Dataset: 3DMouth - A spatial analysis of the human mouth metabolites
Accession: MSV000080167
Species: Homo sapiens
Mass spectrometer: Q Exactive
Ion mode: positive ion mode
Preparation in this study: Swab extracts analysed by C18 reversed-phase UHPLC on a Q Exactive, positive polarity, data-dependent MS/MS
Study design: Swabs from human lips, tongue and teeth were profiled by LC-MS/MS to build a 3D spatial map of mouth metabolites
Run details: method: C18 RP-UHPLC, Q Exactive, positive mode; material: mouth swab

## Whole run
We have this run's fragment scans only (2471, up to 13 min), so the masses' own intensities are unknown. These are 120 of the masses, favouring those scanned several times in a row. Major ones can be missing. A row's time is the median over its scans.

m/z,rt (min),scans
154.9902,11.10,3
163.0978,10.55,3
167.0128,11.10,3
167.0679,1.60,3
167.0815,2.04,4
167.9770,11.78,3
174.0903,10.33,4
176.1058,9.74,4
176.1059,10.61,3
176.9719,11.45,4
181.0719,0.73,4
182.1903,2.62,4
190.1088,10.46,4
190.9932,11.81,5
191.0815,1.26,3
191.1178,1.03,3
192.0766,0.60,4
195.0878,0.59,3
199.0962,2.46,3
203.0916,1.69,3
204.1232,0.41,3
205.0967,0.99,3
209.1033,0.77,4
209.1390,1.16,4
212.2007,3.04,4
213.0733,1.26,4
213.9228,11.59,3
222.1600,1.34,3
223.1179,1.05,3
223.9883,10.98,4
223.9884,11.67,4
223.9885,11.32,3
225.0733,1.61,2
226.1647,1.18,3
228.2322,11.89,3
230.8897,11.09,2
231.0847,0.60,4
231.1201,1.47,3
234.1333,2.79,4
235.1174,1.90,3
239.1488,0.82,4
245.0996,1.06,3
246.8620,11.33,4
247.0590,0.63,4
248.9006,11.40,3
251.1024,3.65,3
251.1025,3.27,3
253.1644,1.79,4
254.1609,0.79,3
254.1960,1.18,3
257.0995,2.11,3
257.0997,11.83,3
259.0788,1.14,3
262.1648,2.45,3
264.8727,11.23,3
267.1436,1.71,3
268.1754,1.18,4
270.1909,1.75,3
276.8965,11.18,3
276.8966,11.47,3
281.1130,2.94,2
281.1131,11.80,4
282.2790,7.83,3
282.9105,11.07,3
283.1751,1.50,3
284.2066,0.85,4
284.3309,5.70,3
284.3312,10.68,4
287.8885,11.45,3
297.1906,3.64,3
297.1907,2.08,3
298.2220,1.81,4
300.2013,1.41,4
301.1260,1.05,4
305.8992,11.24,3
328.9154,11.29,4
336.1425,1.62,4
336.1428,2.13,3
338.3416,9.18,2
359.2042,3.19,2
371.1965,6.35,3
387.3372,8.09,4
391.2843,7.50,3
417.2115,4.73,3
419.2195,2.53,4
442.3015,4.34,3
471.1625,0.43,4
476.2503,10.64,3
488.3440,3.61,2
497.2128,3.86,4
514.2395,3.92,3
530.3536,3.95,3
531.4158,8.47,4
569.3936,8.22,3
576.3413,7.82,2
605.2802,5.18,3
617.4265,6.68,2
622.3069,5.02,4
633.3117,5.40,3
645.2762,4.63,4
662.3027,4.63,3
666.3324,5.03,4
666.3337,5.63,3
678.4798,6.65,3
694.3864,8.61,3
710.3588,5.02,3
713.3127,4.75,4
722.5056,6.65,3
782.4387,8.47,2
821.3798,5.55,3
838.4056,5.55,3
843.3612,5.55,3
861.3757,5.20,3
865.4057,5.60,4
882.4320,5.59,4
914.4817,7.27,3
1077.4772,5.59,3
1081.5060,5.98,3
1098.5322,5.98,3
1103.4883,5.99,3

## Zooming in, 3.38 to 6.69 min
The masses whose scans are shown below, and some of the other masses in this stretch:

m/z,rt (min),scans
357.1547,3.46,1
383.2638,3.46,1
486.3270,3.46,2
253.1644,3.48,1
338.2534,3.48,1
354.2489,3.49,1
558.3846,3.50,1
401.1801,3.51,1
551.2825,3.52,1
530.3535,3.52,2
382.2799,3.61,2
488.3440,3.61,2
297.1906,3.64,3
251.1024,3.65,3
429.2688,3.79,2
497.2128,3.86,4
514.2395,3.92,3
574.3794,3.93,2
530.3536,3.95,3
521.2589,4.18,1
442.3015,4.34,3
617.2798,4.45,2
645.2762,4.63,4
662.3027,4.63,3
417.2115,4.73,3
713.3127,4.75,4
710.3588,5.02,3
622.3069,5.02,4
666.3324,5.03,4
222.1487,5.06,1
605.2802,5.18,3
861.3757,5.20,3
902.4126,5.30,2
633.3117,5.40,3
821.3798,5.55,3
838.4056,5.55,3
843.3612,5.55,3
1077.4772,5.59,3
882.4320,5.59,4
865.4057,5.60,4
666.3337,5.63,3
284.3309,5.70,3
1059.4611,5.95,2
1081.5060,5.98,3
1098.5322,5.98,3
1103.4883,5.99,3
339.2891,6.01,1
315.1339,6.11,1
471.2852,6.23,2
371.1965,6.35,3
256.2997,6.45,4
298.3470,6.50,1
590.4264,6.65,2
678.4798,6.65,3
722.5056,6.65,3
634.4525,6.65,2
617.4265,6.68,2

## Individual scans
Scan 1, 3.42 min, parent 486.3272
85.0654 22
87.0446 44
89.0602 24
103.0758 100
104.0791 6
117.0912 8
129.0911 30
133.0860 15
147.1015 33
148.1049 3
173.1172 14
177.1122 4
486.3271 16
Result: [M+NH4]+ of C22H44O10; best candidate, uncertain: C=CCOCCOCCOCCOCCOCCOCCOCCOCCOCCOC. (p = 0.61). Class: Organooxygen compounds.
Possible structures for C22H44O10 [M+NH4]+ (probability): C=CCOCCOCCOCCOCCOCCOCCOCCOCCOCCOC, p=61%; other, p=39%
Peak formulas, by exact mass: 486.3271: C22H48NO10+ (precursor); 177.1122: C8H17O4+; 173.1172: C9H17O3+; 147.1015: C7H15O3+; 129.0911: C7H13O2+; 117.0912: C6H13O2+; 103.0758: C5H11O2+; 89.0602: C4H9O2+; 87.0446: C4H7O2+; 85.0654: C5H9O+

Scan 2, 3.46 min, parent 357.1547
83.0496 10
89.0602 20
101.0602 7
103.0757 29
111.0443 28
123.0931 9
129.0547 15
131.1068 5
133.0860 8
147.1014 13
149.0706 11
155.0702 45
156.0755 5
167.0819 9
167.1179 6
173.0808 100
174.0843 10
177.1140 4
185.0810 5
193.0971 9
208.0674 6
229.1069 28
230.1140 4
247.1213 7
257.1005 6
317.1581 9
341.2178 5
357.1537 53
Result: Tentative composition C17H25O8+. (p = 0.75).
Peak formulas, by exact mass: 357.1537: C17H25O8+ (precursor); 229.1069: C11H17O5+; 185.0810: C9H13O4+; 173.0808: C8H13O4+; 147.1014: C7H15O3+; 131.1068: C7H15O2+; 129.0547: C6H9O3+; 111.0443: C6H7O2+; 103.0757: C5H11O2+; 101.0602: C5H9O2+; 89.0602: C4H9O2+; 83.0496: C5H7O+

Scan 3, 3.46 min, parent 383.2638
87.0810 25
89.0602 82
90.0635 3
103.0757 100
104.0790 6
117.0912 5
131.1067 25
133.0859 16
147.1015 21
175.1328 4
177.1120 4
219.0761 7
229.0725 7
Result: [M+H]+ of C18H38O8; best candidate, uncertain: CCCOCCOCCOCCOCCOCCOCCOCCOC. (p = 0.52). Class: Organooxygen compounds.
Possible structures for C18H38O8 [M+H]+ (probability): CCCOCCOCCOCCOCCOCCOCCOCCOC, p=52%; COCCOCCOCCOCCOCCOCCOCCOC(C)C, p=13%; other, p=35%
Peak formulas, by exact mass: 177.1120: C8H17O4+; 175.1328: C9H19O3+; 147.1015: C7H15O3+; 131.1067: C7H15O2+; 117.0912: C6H13O2+; 103.0757: C5H11O2+; 89.0602: C4H9O2+; 87.0810: C5H11O+

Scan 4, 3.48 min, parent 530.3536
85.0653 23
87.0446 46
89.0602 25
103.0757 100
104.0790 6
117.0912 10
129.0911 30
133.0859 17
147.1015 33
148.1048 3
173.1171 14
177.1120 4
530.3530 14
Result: [M+NH4]+ of C24H48O11; best candidate, uncertain: C=CCOCCOCCOCCOCCOCCOCCOCCOCCOCCOCCOC. (p = 0.53). Class: Organooxygen compounds.
Possible structures for C24H48O11 [M+NH4]+ (probability): C=CCOCCOCCOCCOCCOCCOCCOCCOCCOCCOCCOC, p=53%; C=COCCCOCCOCCOCCOCCOCCOCCOCCOCCOCCOC, p=3%; other, p=44%
Peak formulas, by exact mass: 530.3530: C24H52NO11+ (precursor); 177.1120: C8H17O4+; 173.1171: C9H17O3+; 147.1015: C7H15O3+; 129.0911: C7H13O2+; 117.0912: C6H13O2+; 103.0757: C5H11O2+; 89.0602: C4H9O2+; 87.0446: C4H7O2+; 85.0653: C5H9O+

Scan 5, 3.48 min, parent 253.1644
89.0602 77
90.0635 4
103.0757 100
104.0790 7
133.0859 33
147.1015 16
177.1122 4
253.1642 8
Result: [M+H]+ of C11H24O6; probably 2,5,8,11,14-Pentaoxahexadecan-16-ol, COCCOCCOCCOCCOCCO or a near isomer. (p = 0.84). Class: Organooxygen compounds.
Possible structures for C11H24O6 [M+H]+ (probability): 2,5,8,11,14-Pentaoxahexadecan-16-ol, COCCOCCOCCOCCOCCO, p=48%; other, p=52%
Peak formulas, by exact mass: 253.1642: C11H25O6+ (precursor); 147.1015: C7H15O3+; 103.0757: C5H11O2+; 89.0602: C4H9O2+

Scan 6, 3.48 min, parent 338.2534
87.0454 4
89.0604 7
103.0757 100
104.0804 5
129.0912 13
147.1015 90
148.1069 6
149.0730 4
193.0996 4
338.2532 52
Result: Tentative composition C16H36NO6+. (p = 0.57).
Peak formulas, by exact mass: 338.2532: C16H36NO6+ (precursor); 147.1015: C7H15O3+; 129.0912: C7H13O2+; 103.0757: C5H11O2+; 89.0604: C4H9O2+

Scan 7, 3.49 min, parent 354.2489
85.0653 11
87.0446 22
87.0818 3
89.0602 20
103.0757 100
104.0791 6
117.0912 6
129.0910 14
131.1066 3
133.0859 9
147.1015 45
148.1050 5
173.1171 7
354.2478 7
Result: C16H36NO7+; most likely C16H32O7 as [M+NH4]+. No structure assigned. (p = 0.88). Class: Organooxygen compounds.
Peak formulas, by exact mass: 354.2478: C16H36NO7+ (precursor); 173.1171: C9H17O3+; 147.1015: C7H15O3+; 129.0910: C7H13O2+; 117.0912: C6H13O2+; 103.0757: C5H11O2+; 89.0602: C4H9O2+; 87.0446: C4H7O2+; 85.0653: C5H9O+

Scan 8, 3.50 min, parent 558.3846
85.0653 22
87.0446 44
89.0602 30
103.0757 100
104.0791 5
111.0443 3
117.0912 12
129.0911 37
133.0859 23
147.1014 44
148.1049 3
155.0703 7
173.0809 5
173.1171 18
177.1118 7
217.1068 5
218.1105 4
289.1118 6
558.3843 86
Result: C26H56NO11+; most likely C26H52O11 as [M+NH4]+. No structure assigned. (p = 0.83).
Possible structures (probability): COCCOCCOCCOCCOCCOCCOCCOCCOCCCCC(=O)OC(C)(C)C as [M+NH4]+ (in silico), p=8%; CCCNCCOCCOCCOCCOCCOCCOCCOCCOCCOCCOCCOC as [M+H]+, p=7%; COCCOCCOCCOCCOCCOCCOCCOCCOC(C)C(=O)OC(C)CC(C)C as [M+NH4]+, p=3%; other, p=82%
Peak formulas, by exact mass: 558.3843: C26H56NO11+ (precursor); 217.1068: C10H17O5+; 177.1118: C8H17O4+; 173.1171: C9H17O3+; 173.0809: C8H13O4+; 147.1014: C7H15O3+; 129.0911: C7H13O2+; 117.0912: C6H13O2+; 103.0757: C5H11O2+; 89.0602: C4H9O2+; 87.0446: C4H7O2+; 85.0653: C5H9O+

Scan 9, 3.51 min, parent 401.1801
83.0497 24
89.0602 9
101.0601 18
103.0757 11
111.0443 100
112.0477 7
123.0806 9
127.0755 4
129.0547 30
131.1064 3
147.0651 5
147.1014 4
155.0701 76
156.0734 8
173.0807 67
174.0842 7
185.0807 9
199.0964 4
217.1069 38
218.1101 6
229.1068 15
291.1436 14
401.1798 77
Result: Probably not a sample metabolite as such: magnesium adduct ion, MgC13H33N2O8S+. (p = 0.63)

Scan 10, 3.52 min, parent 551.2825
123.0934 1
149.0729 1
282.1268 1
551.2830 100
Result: Appears at about the same time as scan 4, and together they fit one molecule, C24H48O11, as [M+NH4]+ there and [M+K]+ here. The ion is then C24H48KO11+.

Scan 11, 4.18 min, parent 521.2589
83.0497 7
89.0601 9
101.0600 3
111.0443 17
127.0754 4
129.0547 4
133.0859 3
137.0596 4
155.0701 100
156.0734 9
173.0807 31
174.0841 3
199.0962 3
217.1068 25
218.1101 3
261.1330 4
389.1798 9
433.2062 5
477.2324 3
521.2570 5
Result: Composition C24H41O12+; not identified further. (p = 0.95). Class: Carboxylic acids and derivatives.
Peak formulas, by exact mass: 521.2570: C24H41O12+ (precursor); 433.2062: C20H33O10+ (C4H8O2 lost); 389.1798: C18H29O9+; 261.1330: C12H21O6+; 217.1068: C10H17O5+; 173.0807: C8H13O4+; 127.0754: C7H11O2+; 111.0443: C6H7O2+; 89.0601: C4H9O2+; 83.0497: C5H7O+

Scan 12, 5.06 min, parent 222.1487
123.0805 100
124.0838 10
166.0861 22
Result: Composition C13H20NO2+; not identified further. (p = 1.00). Class: Benzene and substituted derivatives.
Peak formulas, by exact mass: 166.0861: C9H12NO2+ (C4H8 lost); 123.0805: C8H11O+ (C5H9NO lost)

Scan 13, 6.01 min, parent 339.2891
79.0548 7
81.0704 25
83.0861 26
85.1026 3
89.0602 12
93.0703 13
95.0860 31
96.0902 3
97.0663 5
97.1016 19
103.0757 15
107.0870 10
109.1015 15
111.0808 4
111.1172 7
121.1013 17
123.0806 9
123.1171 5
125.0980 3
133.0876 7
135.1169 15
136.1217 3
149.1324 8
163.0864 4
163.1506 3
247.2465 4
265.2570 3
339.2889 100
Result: C21H39O3+; most likely C21H40O4 as [M+H-H2O]+. No structure assigned. (p = 0.94). Class: Glycerolipids.
Peak formulas, by exact mass: 339.2889: C21H39O3+ (precursor); 149.1324: C11H17+; 135.1169: C10H15+; 123.1171: C9H15+; 123.0806: C8H11O+; 121.1013: C9H13+; 111.1172: C8H15+; 111.0808: C7H11O+; 109.1015: C8H13+; 103.0757: C5H11O2+; 97.1016: C7H13+; 95.0860: C7H11+; 93.0703: C7H9+; 83.0861: C6H11+; 81.0704: C6H9+; 79.0548: C6H7+

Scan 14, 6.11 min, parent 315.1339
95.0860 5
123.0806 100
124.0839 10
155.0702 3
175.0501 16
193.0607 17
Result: Tentative composition C17H19N2O4+. (p = 0.69).
Peak formulas, by exact mass: 193.0607: C9H9N2O3+; 175.0501: C9H7N2O2+; 123.0806: C8H11O+; 95.0860: C7H11+

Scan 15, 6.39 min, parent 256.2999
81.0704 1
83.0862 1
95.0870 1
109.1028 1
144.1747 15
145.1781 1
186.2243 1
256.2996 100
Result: Composition C17H38N+; not identified further. (p = 1.00). Class: Organonitrogen compounds.
Peak formulas, by exact mass: 256.2996: C17H38N+ (precursor); 144.1747: C9H22N+; 83.0862: C6H11+

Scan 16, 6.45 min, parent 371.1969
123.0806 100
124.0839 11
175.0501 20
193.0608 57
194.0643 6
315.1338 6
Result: C21H27N2O4+; most likely C21H26N2O4 as [M+H]+. No structure assigned. (p = 0.92). Class: Benzene and substituted derivatives.
Peak formulas, by exact mass: 315.1338: C17H19N2O4+ (C4H8 lost); 193.0608: C9H9N2O3+; 175.0501: C9H7N2O2+; 123.0806: C8H11O+

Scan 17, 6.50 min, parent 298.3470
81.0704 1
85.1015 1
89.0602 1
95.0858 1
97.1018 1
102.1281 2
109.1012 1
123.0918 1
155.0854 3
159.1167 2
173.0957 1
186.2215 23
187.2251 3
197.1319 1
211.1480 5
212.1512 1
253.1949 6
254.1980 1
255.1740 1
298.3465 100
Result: Composition C20H44N+; not identified further. (p = 0.97).
Peak formulas, by exact mass: 298.3465: C20H44N+ (precursor); 186.2215: C12H28N+; 102.1281: C6H16N+

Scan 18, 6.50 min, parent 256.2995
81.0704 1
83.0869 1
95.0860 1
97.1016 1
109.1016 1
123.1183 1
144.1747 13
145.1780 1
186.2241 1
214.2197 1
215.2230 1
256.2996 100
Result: Composition C17H38N+; not identified further. (p = 1.00). Class: Organonitrogen compounds.
Peak formulas, by exact mass: 256.2996: C17H38N+ (precursor); 144.1747: C9H22N+; 97.1016: C7H13+

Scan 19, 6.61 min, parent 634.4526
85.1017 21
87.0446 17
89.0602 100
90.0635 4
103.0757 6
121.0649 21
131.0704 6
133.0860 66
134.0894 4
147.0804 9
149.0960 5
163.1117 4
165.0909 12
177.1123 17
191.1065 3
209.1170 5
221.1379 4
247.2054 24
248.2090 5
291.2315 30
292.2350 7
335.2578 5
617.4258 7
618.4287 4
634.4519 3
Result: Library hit: Nonoxynol-9; C33H60O10; [M+NH4]+; C(COCCOCCOCCOc1ccc(CCCCCCCCC)cc1)OCCOCCOCCOCCOCCO. A positional isomer or stereoisomer could give the same spectrum.
Peak formulas, by exact mass: 634.4519: C33H64NO10+ (precursor); 617.4258: C33H61O10+ (NH3 lost); 335.2578: C21H35O3+ from *CCOCCOCCOc1ccc(CCCCCCCCC)cc1; 291.2315: C19H31O2+ from *CCOCCOc1ccc(CCCCCCCCC)cc1; 247.2054: C17H27O+ from *CCOc1ccc(CCCCCCCCC)cc1; 209.1170: C12H17O3+; 191.1065: C12H15O2+; 177.1123: C8H17O4+ from *CCOCCOCCOCCO; 165.0909: C10H13O2+; 163.1117: C11H15O+; 149.0960: C10H13O+; 147.0804: C10H11O+; 131.0704: C6H11O3+; 121.0649: C8H9O+; 89.0602: C4H9O2+ from *CCOCCO; 87.0446: C4H7O2+; 85.1017: C6H13+ from *CCCCCC

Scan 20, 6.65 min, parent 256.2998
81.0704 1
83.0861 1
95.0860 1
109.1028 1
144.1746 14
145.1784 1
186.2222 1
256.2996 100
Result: Composition C17H38N+; not identified further. (p = 1.00). Class: Organonitrogen compounds.
Peak formulas, by exact mass: 256.2996: C17H38N+ (precursor); 186.2222: C12H28N+ (C5H10 lost); 144.1746: C9H22N+; 83.0861: C6H11+

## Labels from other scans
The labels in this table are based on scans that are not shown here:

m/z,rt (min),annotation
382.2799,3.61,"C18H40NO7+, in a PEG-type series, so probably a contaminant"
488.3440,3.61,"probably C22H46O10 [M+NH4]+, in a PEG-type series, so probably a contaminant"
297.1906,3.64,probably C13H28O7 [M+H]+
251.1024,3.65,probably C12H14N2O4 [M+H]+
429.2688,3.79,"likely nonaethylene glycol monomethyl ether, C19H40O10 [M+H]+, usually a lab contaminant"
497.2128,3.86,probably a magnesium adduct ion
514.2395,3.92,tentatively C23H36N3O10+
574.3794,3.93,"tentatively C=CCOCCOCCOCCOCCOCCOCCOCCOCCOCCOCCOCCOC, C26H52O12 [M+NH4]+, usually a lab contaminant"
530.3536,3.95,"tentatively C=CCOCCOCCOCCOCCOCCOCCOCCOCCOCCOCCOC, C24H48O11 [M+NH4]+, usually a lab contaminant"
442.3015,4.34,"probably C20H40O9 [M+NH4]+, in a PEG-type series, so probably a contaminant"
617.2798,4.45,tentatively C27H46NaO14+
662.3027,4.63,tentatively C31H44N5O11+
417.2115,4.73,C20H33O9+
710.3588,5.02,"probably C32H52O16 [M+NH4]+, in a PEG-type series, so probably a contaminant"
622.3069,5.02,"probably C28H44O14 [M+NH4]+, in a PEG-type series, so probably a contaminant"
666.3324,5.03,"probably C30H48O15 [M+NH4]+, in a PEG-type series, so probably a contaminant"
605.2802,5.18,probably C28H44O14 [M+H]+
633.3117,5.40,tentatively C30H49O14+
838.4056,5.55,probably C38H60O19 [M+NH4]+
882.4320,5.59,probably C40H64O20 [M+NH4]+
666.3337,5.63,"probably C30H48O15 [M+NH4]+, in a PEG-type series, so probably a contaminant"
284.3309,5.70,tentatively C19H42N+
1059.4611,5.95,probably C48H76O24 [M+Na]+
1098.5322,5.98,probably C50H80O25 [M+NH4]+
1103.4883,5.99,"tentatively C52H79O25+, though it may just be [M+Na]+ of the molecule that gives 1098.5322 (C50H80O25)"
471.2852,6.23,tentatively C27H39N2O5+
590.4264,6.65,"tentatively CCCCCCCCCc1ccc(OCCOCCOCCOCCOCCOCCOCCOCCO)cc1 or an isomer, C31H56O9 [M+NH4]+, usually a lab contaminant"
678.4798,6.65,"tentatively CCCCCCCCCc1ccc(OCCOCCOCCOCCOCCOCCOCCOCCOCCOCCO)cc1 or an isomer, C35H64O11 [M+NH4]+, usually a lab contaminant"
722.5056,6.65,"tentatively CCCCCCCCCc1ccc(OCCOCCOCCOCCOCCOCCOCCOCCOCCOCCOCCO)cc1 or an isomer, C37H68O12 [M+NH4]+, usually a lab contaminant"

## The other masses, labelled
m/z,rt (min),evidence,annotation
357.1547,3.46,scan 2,tentatively C17H25O8+
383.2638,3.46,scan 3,"tentatively CCCOCCOCCOCCOCCOCCOCCOCCOC, C18H38O8 [M+H]+, usually a lab contaminant"
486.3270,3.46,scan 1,"tentatively C=CCOCCOCCOCCOCCOCCOCCOCCOCCOCCOC, C22H44O10 [M+NH4]+, usually a lab contaminant"
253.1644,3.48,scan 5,"likely 2,5,8,11,14-Pentaoxahexadecan-16-ol or an isomer, C11H24O6 [M+H]+, usually a lab contaminant"
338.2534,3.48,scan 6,"tentatively C16H36NO6+, in a PEG-type series, so probably a contaminant"
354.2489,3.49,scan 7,"probably C16H32O7 [M+NH4]+, in a PEG-type series, so probably a contaminant"
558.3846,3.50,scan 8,"probably C26H52O11 [M+NH4]+, in a PEG-type series, so probably a contaminant"
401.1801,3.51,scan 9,probably a magnesium adduct ion
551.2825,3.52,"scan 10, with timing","probably [M+K]+ of the molecule that gives 530.3535 (tentatively C=CCOCCOCCOCCOCCOCCOCCOCCOCCOCCOCCOC), usually a lab contaminant"
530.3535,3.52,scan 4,"tentatively C=CCOCCOCCOCCOCCOCCOCCOCCOCCOCCOCCOC, C24H48O11 [M+NH4]+, usually a lab contaminant"
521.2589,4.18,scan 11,"C24H41O12+, in a PEG-type series, so probably a contaminant"
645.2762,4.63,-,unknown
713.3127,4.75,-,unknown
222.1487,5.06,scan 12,C13H20NO2+
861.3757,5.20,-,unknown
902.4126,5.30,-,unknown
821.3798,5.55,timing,probably [M+H]+ of the molecule that gives 838.4056 (C38H60O19)
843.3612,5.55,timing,probably [M+Na]+ of the molecule that gives 838.4056 (C38H60O19)
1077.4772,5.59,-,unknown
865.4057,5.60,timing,probably [M+H]+ of the molecule that gives 882.4320 (C40H64O20)
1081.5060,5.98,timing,probably [M+H]+ of the molecule that gives 1098.5322 (C50H80O25)
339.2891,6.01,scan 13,probably C21H40O4 [M+H-H2O]+
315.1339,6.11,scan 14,tentatively C17H19N2O4+
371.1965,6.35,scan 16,probably C21H26N2O4 [M+H]+
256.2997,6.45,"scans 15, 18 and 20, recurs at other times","C17H38N+ (perhaps background, or a peak's tail)"
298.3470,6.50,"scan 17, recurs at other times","C20H44N+ (perhaps background, or a peak's tail)"
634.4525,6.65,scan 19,"putatively Nonoxynol-9, C33H60O10 [M+NH4]+, usually a lab contaminant"
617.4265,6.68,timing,"probably [M+H]+ of the molecule that gives 634.4525 (putatively Nonoxynol-9), usually a lab contaminant"

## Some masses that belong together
- At 3.52 min, 2 masses probably come from one molecule, tentatively C=CCOCCOCCOCCOCCOCCOCCOCCOCCOCCOCCOC (C24H48O11), usually a lab contaminant: 530.3535 [M+NH4]+ and 551.2825 [M+K]+.
- At 5.55 min, 3 masses probably come from one molecule, C38H60O19: 838.4056 [M+NH4]+, 821.3798 [M+H]+ and 843.3612 [M+Na]+.
- At 5.59 min, 2 masses probably come from one molecule, C40H64O20: 882.4320 [M+NH4]+ and 865.4057 [M+H]+.
- At 5.98 min, 2 masses probably come from one molecule, C50H80O25: 1098.5322 [M+NH4]+ and 1081.5060 [M+H]+.
- At 6.65 min, 2 masses probably come from one molecule, putatively Nonoxynol-9 (C33H60O10), usually a lab contaminant: 634.4525 [M+NH4]+ and 617.4265 [M+H]+.